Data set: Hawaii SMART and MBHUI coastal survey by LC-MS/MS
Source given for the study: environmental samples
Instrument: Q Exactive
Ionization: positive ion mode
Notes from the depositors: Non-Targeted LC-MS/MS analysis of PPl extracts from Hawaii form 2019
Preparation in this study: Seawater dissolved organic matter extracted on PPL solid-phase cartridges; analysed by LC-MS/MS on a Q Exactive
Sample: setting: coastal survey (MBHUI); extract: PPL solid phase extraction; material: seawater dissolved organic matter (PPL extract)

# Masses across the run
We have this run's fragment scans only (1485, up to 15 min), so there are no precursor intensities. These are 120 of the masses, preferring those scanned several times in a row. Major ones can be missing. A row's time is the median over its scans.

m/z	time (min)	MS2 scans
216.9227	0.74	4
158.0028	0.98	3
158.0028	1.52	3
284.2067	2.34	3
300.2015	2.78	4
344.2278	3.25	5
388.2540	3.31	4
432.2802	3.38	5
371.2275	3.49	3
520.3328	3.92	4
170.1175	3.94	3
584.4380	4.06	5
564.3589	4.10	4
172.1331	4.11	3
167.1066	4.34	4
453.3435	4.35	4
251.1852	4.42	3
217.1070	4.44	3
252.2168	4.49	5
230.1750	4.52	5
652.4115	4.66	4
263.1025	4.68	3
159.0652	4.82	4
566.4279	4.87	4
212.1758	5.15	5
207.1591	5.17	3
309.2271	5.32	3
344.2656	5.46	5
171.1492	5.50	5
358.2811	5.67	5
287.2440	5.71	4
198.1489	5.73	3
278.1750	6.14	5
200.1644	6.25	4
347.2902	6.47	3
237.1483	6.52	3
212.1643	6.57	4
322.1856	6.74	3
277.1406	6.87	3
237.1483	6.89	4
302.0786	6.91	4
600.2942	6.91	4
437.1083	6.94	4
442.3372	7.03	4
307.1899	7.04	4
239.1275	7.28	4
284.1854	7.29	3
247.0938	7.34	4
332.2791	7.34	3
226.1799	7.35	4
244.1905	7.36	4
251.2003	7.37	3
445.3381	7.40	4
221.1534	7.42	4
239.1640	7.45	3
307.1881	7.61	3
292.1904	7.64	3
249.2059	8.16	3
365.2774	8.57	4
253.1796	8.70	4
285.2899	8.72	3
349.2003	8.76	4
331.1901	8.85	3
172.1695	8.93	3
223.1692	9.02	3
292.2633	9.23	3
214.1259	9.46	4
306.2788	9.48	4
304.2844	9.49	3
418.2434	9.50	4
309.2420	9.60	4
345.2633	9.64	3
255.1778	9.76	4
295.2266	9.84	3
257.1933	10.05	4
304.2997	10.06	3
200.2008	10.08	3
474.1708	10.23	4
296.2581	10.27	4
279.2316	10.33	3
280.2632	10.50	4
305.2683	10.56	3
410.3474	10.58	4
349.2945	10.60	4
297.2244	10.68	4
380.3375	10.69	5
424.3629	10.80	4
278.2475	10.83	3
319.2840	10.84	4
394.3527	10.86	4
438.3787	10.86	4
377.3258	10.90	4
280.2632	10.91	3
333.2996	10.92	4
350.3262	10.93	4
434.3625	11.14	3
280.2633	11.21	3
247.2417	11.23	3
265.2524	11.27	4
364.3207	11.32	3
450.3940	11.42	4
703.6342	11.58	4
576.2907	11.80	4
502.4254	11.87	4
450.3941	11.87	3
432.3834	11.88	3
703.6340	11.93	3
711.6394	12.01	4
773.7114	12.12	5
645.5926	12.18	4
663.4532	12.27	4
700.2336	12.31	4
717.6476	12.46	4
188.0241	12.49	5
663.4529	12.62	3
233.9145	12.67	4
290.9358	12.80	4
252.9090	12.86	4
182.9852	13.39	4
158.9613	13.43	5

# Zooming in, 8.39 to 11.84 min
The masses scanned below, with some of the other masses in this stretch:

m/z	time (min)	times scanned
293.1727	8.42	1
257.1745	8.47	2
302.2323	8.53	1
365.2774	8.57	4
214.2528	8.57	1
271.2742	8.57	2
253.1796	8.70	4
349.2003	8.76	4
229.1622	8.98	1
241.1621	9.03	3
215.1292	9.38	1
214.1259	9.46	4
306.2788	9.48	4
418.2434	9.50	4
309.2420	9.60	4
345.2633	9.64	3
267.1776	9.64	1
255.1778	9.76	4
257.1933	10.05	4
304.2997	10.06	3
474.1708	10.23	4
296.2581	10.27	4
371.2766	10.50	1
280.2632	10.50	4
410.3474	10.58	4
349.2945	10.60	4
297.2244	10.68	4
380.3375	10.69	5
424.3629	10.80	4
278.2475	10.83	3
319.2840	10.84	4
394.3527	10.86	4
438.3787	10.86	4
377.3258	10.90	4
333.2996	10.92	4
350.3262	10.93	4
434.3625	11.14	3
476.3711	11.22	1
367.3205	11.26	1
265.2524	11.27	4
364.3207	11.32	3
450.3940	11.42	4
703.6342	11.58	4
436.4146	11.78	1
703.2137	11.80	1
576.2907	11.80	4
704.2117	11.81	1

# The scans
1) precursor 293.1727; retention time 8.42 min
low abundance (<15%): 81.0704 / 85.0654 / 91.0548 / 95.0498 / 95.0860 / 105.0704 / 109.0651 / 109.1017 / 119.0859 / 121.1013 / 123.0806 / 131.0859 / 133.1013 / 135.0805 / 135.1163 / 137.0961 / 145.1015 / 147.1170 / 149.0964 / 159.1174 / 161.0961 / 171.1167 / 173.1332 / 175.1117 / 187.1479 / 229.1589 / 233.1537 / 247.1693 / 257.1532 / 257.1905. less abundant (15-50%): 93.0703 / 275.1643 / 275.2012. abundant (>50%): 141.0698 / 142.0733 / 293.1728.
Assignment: Neutral losses: H2O to 275.1643, CH2O2 to 247.1693. Small ions: 137.0961 C9H13O+, 123.0806 C8H11O+, 109.1017 C8H13+, 109.0651 C7H9O+, 95.0860 C7H11+, 95.0498 C6H7O+, 93.0703 C7H9+, 91.0548 C7H7+, 85.0654 C5H9O+, 81.0704 C6H9+.

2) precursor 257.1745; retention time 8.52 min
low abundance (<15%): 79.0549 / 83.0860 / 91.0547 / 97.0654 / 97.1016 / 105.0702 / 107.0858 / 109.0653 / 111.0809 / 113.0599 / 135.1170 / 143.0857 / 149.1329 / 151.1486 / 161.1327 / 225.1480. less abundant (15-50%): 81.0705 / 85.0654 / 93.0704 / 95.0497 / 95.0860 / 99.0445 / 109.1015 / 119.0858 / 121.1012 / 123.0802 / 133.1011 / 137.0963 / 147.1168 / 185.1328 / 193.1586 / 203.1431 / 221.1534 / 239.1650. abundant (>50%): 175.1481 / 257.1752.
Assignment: Tentatively the lipid FA 14:2;O2 (C14H24O4, [M+H]+). Confidence 0.65.
Fragment ions:
  79.0549 = C6H7+ loss of C8H18O4
  81.0705 = C6H9+ loss of C8H16O4
  83.0860 = C6H11+ loss of C8H14O4
  85.0654 = C5H9O+ loss of C9H16O3
  91.0547 = C7H7+
  93.0704 = C7H9+ loss of C7H16O4
  95.0497 = C6H7O+ loss of C8H18O3
  95.0860 = C7H11+ loss of C7H14O4
  97.0654 = C6H9O+ loss of C8H16O3
  97.1016 = C7H13+ loss of C7H12O4
  99.0445 = C5H7O2+ loss of C9H18O2
  105.0702 = C8H9+
  107.0858 = C8H11+ loss of C6H14O4
  109.0653 = C7H9O+ loss of C7H16O3
  109.1015 = C8H13+ loss of C6H12O4
  111.0809 = C7H11O+ loss of C7H14O3
  113.0599 = C6H9O2+ loss of C8H16O2
  119.0858 = C9H11+
  123.0802 = C8H11O+ loss of C6H14O3
  133.1011 = C10H13+
  135.1170 = C10H15+ loss of C4H10O4
  137.0963 = C9H13O+ loss of C5H12O3
  143.0857 = C11H11+
  147.1168 = C11H15+
  149.1329 = C11H17+ loss of C3H8O4
  151.1486 = C11H19+ loss of C3H6O4
  161.1327 = C12H17+
  175.1481 = C13H19+
  185.1328 = C14H17+
  193.1586 = C13H21O+ loss of CH2O2 + H2O
  203.1431 = C14H19O+ loss of 3 H2O
  221.1534 = C14H21O2+ loss of 2 H2O
  239.1650 = C14H23O3+ loss of H2O
  257.1752 = precursor

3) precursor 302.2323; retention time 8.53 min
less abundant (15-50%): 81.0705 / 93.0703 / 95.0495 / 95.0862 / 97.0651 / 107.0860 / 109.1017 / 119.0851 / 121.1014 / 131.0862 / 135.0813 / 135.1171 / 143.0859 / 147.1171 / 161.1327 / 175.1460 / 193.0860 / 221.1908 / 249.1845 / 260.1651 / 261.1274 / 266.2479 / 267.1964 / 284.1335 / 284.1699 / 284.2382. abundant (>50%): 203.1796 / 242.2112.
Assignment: Likely formula C16H28O4 ([M+NH4]+, ion C16H32NO4+). Confidence 0.84.
Fragment ions:
  81.0705 = C6H9+
  93.0703 = C7H9+
  95.0495 = C6H7O+
  95.0862 = C7H11+
  97.0651 = C6H9O+
  107.0860 = C8H11+
  109.1017 = C8H13+ loss of C8H19NO4
  119.0851 = C9H11+
  131.0862 = C10H11+
  135.0813 = C9H11O+
  135.1171 = C10H15+
  143.0859 = C11H11+
  147.1171 = C11H15+
  161.1327 = C12H17+
  203.1796 = C15H23+
  221.1908 = C15H25O+
  267.1964 = C16H27O3+ loss of H2O + NH3

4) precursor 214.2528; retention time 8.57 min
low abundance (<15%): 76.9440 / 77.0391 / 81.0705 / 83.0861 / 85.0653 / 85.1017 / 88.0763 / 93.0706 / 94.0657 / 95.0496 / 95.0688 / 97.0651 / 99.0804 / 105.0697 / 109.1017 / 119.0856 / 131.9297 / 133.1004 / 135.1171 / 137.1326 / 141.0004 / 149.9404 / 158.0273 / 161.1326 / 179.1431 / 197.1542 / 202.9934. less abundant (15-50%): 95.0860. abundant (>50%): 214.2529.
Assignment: Ion formula probably C14H32N+.

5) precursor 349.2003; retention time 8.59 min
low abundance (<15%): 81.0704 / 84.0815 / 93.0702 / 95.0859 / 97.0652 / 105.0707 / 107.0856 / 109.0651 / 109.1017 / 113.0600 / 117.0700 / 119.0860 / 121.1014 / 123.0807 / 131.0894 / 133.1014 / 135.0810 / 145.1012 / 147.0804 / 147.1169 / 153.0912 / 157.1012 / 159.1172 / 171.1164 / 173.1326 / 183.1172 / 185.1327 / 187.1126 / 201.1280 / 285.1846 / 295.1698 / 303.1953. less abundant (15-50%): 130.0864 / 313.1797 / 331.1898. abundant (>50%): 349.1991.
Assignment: Neutral losses: 2 H2O to 313.1797, CH2O2 to 303.1953, 3 H2O to 295.1698, CH2O2 + H2O to 285.1846. Small ions: 173.1326 C13H17+, 159.1172 C12H15+, 157.1012 C12H13+, 147.1169 C11H15+, 145.1012 C11H13+, 135.0810 C9H11O+, 133.1014 C10H13+, 130.0864 C6H12NO2+, 123.0807 C8H11O+, 119.0860 C9H11+, 117.0700 C9H9+, 113.0600 C6H9O2+, 109.1017 C8H13+, 109.0651 C7H9O+, 107.0856 C8H11+, 105.0707 C8H9+, 97.0652 C6H9O+, 95.0859 C7H11+, 93.0702 C7H9+, 84.0815 C5H10N+, 81.0704 C6H9+.

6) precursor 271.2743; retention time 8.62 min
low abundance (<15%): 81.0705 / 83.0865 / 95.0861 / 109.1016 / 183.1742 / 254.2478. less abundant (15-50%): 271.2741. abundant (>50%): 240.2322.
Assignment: Tentatively N-[3-(methylamino)propyl]dodecanamide, CCCCCCCCCCCC(=O)NCCCNC or a related isomer (C16H34N2O, [M+H]+). Confidence 0.66.
Fragment ions:
  95.0861 = C7H11+
  240.2322 = C15H30NO+ loss of CH5N
  254.2478 = C16H32NO+ loss of NH3
  271.2741 = precursor

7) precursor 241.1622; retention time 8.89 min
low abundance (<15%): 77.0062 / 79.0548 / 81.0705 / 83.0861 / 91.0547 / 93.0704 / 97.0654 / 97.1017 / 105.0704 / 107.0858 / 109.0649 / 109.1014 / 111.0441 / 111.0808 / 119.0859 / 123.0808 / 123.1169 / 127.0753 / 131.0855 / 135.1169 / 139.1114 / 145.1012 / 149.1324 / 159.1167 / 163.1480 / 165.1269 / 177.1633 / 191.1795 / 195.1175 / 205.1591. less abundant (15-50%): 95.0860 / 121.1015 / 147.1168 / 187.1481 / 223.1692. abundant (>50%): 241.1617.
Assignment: Small ions: 149.1324 C11H17+, 135.1169 C10H15+, 123.1169 C9H15+, 123.0808 C8H11O+, 111.0808 C7H11O+, 109.1014 C8H13+, 109.0649 C7H9O+, 107.0858 C8H11+, 97.1017 C7H13+, 97.0654 C6H9O+, 95.0860 C7H11+, 93.0704 C7H9+, 83.0861 C6H11+, 81.0705 C6H9+, 79.0548 C6H7+.

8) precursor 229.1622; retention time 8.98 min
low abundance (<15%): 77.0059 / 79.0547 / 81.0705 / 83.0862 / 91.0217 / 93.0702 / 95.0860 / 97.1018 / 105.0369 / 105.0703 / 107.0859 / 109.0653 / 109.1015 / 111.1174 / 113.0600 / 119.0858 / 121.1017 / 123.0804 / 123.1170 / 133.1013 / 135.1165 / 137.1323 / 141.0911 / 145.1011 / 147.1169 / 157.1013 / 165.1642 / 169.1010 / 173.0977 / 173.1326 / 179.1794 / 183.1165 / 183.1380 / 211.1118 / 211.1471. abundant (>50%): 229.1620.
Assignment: Likely formula C13H24OS ([M+H]+, ion C13H25OS+). Confidence 0.88.
Fragment ions:
  77.0059 = C2H5OS+ loss of C11H20
  79.0547 = C6H7+
  81.0705 = C6H9+ loss of C7H16OS
  83.0862 = C6H11+ loss of C7H14OS
  91.0217 = C3H7OS+ loss of C10H18
  93.0702 = C7H9+
  95.0860 = C7H11+ loss of C6H14OS
  97.1018 = C7H13+ loss of C6H12OS
  105.0369 = C4H9OS+ loss of C9H16
  105.0703 = C8H9+
  107.0859 = C8H11+
  109.0653 = C7H9O+
  109.1015 = C8H13+ loss of C5H12OS
  111.1174 = C8H15+ loss of C5H10OS
  119.0858 = C9H11+
  123.0804 = C8H11O+
  123.1170 = C9H15+ loss of C4H10OS
  133.1013 = C10H13+
  135.1165 = C10H15+
  137.1323 = C10H17+ loss of C3H8OS
  147.1169 = C11H15+
  165.1642 = C12H21+ loss of CH4OS
  179.1794 = C13H23+ loss of H2OS
  229.1620 = precursor

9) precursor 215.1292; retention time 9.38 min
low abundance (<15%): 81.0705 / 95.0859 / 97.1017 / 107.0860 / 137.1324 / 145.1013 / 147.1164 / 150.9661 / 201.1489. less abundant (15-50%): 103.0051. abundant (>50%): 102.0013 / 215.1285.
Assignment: Likely Octhilinone, CCCCCCCCn1sccc1=O (C11H19NOS, [M+H]+). What was isolated is the M+1 isotope of that ion. Confidence 0.88.

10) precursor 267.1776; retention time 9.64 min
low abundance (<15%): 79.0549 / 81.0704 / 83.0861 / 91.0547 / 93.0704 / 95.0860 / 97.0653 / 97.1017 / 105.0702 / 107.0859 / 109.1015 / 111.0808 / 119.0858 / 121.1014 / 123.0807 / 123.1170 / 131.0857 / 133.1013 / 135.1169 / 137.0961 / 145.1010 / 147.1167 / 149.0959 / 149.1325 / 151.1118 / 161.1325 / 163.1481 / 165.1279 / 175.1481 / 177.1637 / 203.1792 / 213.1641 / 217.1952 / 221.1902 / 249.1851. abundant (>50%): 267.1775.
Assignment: Ion formula probably C16H27OS+. Confidence 0.82.
Fragment ions:
  79.0549 = C6H7+ loss of C10H20OS
  81.0704 = C6H9+ loss of C10H18OS
  83.0861 = C6H11+ loss of C10H16OS
  91.0547 = C7H7+ loss of C9H20OS
  93.0704 = C7H9+ loss of C9H18OS
  95.0860 = C7H11+ loss of C9H16OS
  97.0653 = C6H9O+ loss of C10H18S
  97.1017 = C7H13+ loss of C9H14OS
  105.0702 = C8H9+ loss of C8H18OS
  107.0859 = C8H11+ loss of C8H16OS
  109.1015 = C8H13+ loss of C8H14OS
  111.0808 = C7H11O+ loss of C9H16S
  119.0858 = C9H11+ loss of C7H16OS
  123.0807 = C8H11O+ loss of C8H16S
  123.1170 = C9H15+ loss of C7H12OS
  131.0857 = C10H11+
  133.1013 = C10H13+ loss of C6H14OS
  135.1169 = C10H15+ loss of C6H12OS
  137.0961 = C9H13O+ loss of C7H14S
  145.1010 = C11H13+
  147.1167 = C11H15+ loss of C5H12OS
  149.0959 = C10H13O+ loss of C6H14S
  149.1325 = C11H17+ loss of C5H10OS
  151.1118 = C10H15O+ loss of C6H12S
  161.1325 = C12H17+ loss of C4H10OS
  163.1481 = C12H19+ loss of C4H8OS
  165.1279 = C11H17O+ loss of C5H10S
  175.1481 = C13H19+ loss of C3H8OS
  177.1637 = C13H21+ loss of C3H6OS
  203.1792 = C15H23+ loss of CH4OS
  213.1641 = C16H21+
  217.1952 = C16H25+ loss of H2OS
  221.1902 = C15H25O+ loss of CH2S
  267.1775 = precursor

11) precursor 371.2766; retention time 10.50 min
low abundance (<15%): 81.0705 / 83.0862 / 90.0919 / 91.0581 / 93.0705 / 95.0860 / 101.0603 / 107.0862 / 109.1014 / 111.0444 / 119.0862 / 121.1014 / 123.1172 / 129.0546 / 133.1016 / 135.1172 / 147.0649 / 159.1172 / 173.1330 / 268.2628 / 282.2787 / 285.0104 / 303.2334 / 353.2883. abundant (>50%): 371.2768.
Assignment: Composition C19H40NaO5+; not identified further. Confidence 0.98. Likely class: Organooxygen compounds. This ion alone may not settle the call.
Fragment ions:
  81.0705 = C6H9+
  83.0862 = C6H11+
  93.0705 = C7H9+
  95.0860 = C7H11+
  101.0603 = C5H9O2+
  107.0862 = C8H11+
  109.1014 = C8H13+
  111.0444 = C6H7O2+
  119.0862 = C9H11+
  123.1172 = C9H15+
  129.0546 = C6H9O3+
  133.1016 = C10H13+
  135.1172 = C10H15+
  147.0649 = C6H11O4+
  159.1172 = C12H15+
  173.1330 = C13H17+
  371.2768 = precursor

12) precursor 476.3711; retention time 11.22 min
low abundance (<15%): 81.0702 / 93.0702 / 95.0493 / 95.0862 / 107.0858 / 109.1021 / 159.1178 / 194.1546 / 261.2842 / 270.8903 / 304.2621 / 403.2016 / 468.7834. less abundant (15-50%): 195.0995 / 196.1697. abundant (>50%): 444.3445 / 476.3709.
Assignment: Small ions: 159.1178 C12H15+, 109.1021 C8H13+, 107.0858 C8H11+, 95.0862 C7H11+, 95.0493 C6H7O+, 93.0702 C7H9+, 81.0702 C6H9+.

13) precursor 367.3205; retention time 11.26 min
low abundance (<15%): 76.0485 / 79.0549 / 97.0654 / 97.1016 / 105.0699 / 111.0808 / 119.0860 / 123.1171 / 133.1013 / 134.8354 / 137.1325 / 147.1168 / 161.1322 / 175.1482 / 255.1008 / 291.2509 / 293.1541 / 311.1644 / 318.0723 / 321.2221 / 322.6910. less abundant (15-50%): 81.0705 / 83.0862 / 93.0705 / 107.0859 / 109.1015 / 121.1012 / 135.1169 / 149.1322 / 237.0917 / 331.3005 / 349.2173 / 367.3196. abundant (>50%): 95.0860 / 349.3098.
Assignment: Composition C23H43O3+; not identified further. Confidence 1.00.
Fragment ions:
  79.0549 = C6H7+
  81.0705 = C6H9+
  83.0862 = C6H11+
  93.0705 = C7H9+
  95.0860 = C7H11+
  97.0654 = C6H9O+
  97.1016 = C7H13+
  105.0699 = C8H9+
  107.0859 = C8H11+
  109.1015 = C8H13+
  111.0808 = C7H11O+
  119.0860 = C9H11+
  123.1171 = C9H15+
  133.1013 = C10H13+
  135.1169 = C10H15+
  137.1325 = C10H17+
  147.1168 = C11H15+
  149.1322 = C11H17+
  161.1322 = C12H17+
  331.3005 = C23H39O+ loss of 2 H2O
  367.3196 = precursor

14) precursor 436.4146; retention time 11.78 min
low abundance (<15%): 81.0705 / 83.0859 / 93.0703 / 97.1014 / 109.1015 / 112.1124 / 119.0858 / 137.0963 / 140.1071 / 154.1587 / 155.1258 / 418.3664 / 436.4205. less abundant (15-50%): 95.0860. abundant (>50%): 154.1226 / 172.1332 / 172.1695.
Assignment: Tentatively the lipid NAE 26:2 (C28H53NO2, [M+H]+). Confidence 0.53.
Fragment ions:
  81.0705 = C6H9+
  95.0860 = C7H11+
  109.1015 = C8H13+
  112.1124 = C7H14N+
  137.0963 = C9H13O+
  140.1071 = C8H14NO+
  154.1226 = C9H16NO+
  154.1587 = C10H20N+
  172.1332 = C9H18NO2+
  172.1695 = C10H22NO+
  436.4205 = precursor

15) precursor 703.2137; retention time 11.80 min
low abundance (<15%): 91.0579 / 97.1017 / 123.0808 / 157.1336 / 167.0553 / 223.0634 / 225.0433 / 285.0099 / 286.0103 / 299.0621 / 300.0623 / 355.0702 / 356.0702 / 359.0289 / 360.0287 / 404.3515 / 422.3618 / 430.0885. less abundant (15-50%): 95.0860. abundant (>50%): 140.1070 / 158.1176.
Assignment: Reads as siloxane background ion. This scan alone may not settle the call. Confidence 0.93.

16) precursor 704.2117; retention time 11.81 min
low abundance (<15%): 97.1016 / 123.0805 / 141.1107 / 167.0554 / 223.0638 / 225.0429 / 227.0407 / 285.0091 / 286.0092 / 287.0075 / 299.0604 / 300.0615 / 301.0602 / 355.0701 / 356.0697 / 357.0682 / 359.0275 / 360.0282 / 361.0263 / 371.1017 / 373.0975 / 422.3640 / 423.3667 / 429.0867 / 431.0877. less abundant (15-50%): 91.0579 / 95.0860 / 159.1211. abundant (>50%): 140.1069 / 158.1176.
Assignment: Small ions: 97.1016 C7H13+, 95.0860 C7H11+.

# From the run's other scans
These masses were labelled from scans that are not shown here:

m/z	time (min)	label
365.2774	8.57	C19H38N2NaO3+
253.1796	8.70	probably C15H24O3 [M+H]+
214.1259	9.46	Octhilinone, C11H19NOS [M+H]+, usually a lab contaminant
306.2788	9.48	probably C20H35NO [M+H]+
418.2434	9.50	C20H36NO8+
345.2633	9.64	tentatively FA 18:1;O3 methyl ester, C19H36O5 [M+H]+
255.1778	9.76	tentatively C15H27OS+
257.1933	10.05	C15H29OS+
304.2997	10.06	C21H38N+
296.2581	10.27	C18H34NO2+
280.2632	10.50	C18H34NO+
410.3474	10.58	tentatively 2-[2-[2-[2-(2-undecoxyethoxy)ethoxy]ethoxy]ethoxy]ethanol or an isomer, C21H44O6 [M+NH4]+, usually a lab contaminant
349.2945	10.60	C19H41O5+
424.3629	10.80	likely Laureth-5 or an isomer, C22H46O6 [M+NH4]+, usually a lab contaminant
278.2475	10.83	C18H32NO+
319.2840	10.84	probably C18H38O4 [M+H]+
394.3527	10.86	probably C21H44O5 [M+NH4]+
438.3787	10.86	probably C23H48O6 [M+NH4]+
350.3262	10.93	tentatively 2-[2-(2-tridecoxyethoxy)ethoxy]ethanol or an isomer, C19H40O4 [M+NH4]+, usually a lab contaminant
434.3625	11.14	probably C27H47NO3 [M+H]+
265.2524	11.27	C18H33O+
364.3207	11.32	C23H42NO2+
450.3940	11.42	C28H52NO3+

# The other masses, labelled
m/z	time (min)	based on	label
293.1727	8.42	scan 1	no label
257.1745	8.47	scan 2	tentatively FA 14:2;O2, C14H24O4 [M+H]+
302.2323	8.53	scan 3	probably C16H28O4 [M+NH4]+
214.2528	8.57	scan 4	tentatively C14H32N+
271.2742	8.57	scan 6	tentatively N-[3-(methylamino)propyl]dodecanamide or an isomer, C16H34N2O [M+H]+, usually a lab contaminant
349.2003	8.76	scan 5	no label
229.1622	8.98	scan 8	probably C13H24OS [M+H]+
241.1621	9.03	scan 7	no label
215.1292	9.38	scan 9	perhaps an isotope peak of C11H20NOS+
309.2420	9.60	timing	probably [M+H-2H2O]+ of the molecule that gives 345.2633 (tentatively FA 18:1;O3 methyl ester)
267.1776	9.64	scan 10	tentatively C16H27OS+
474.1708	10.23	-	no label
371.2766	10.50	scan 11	probably C19H40NaO5+
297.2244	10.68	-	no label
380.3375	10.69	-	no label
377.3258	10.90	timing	probably [M+H]+ of the molecule that gives 394.3527 (C21H44O5)
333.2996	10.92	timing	probably [M+H]+ of the molecule that gives 350.3262 (tentatively 2-[2-(2-tridecoxyethoxy)ethoxy]ethanol or an isomer), usually a lab contaminant
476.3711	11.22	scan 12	no label
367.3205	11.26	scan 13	C23H43O3+
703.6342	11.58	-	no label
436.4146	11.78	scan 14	tentatively NAE 26:2, C28H53NO2 [M+H]+
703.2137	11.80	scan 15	probably a siloxane background ion
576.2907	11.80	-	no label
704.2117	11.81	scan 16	no label

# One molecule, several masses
- At 9.64 min, 2 masses probably come from one molecule, tentatively FA 18:1;O3 methyl ester (C19H36O5): 345.2633 [M+H]+ and 309.2420 [M+H-2H2O]+.
- At 10.86 min, 2 masses probably come from one molecule, C21H44O5: 394.3527 [M+NH4]+ and 377.3258 [M+H]+.
- At 10.93 min, 2 masses probably come from one molecule, tentatively 2-[2-(2-tridecoxyethoxy)ethoxy]ethanol or an isomer (C19H40O4), usually a lab contaminant: 350.3262 [M+NH4]+ and 333.2996 [M+H]+.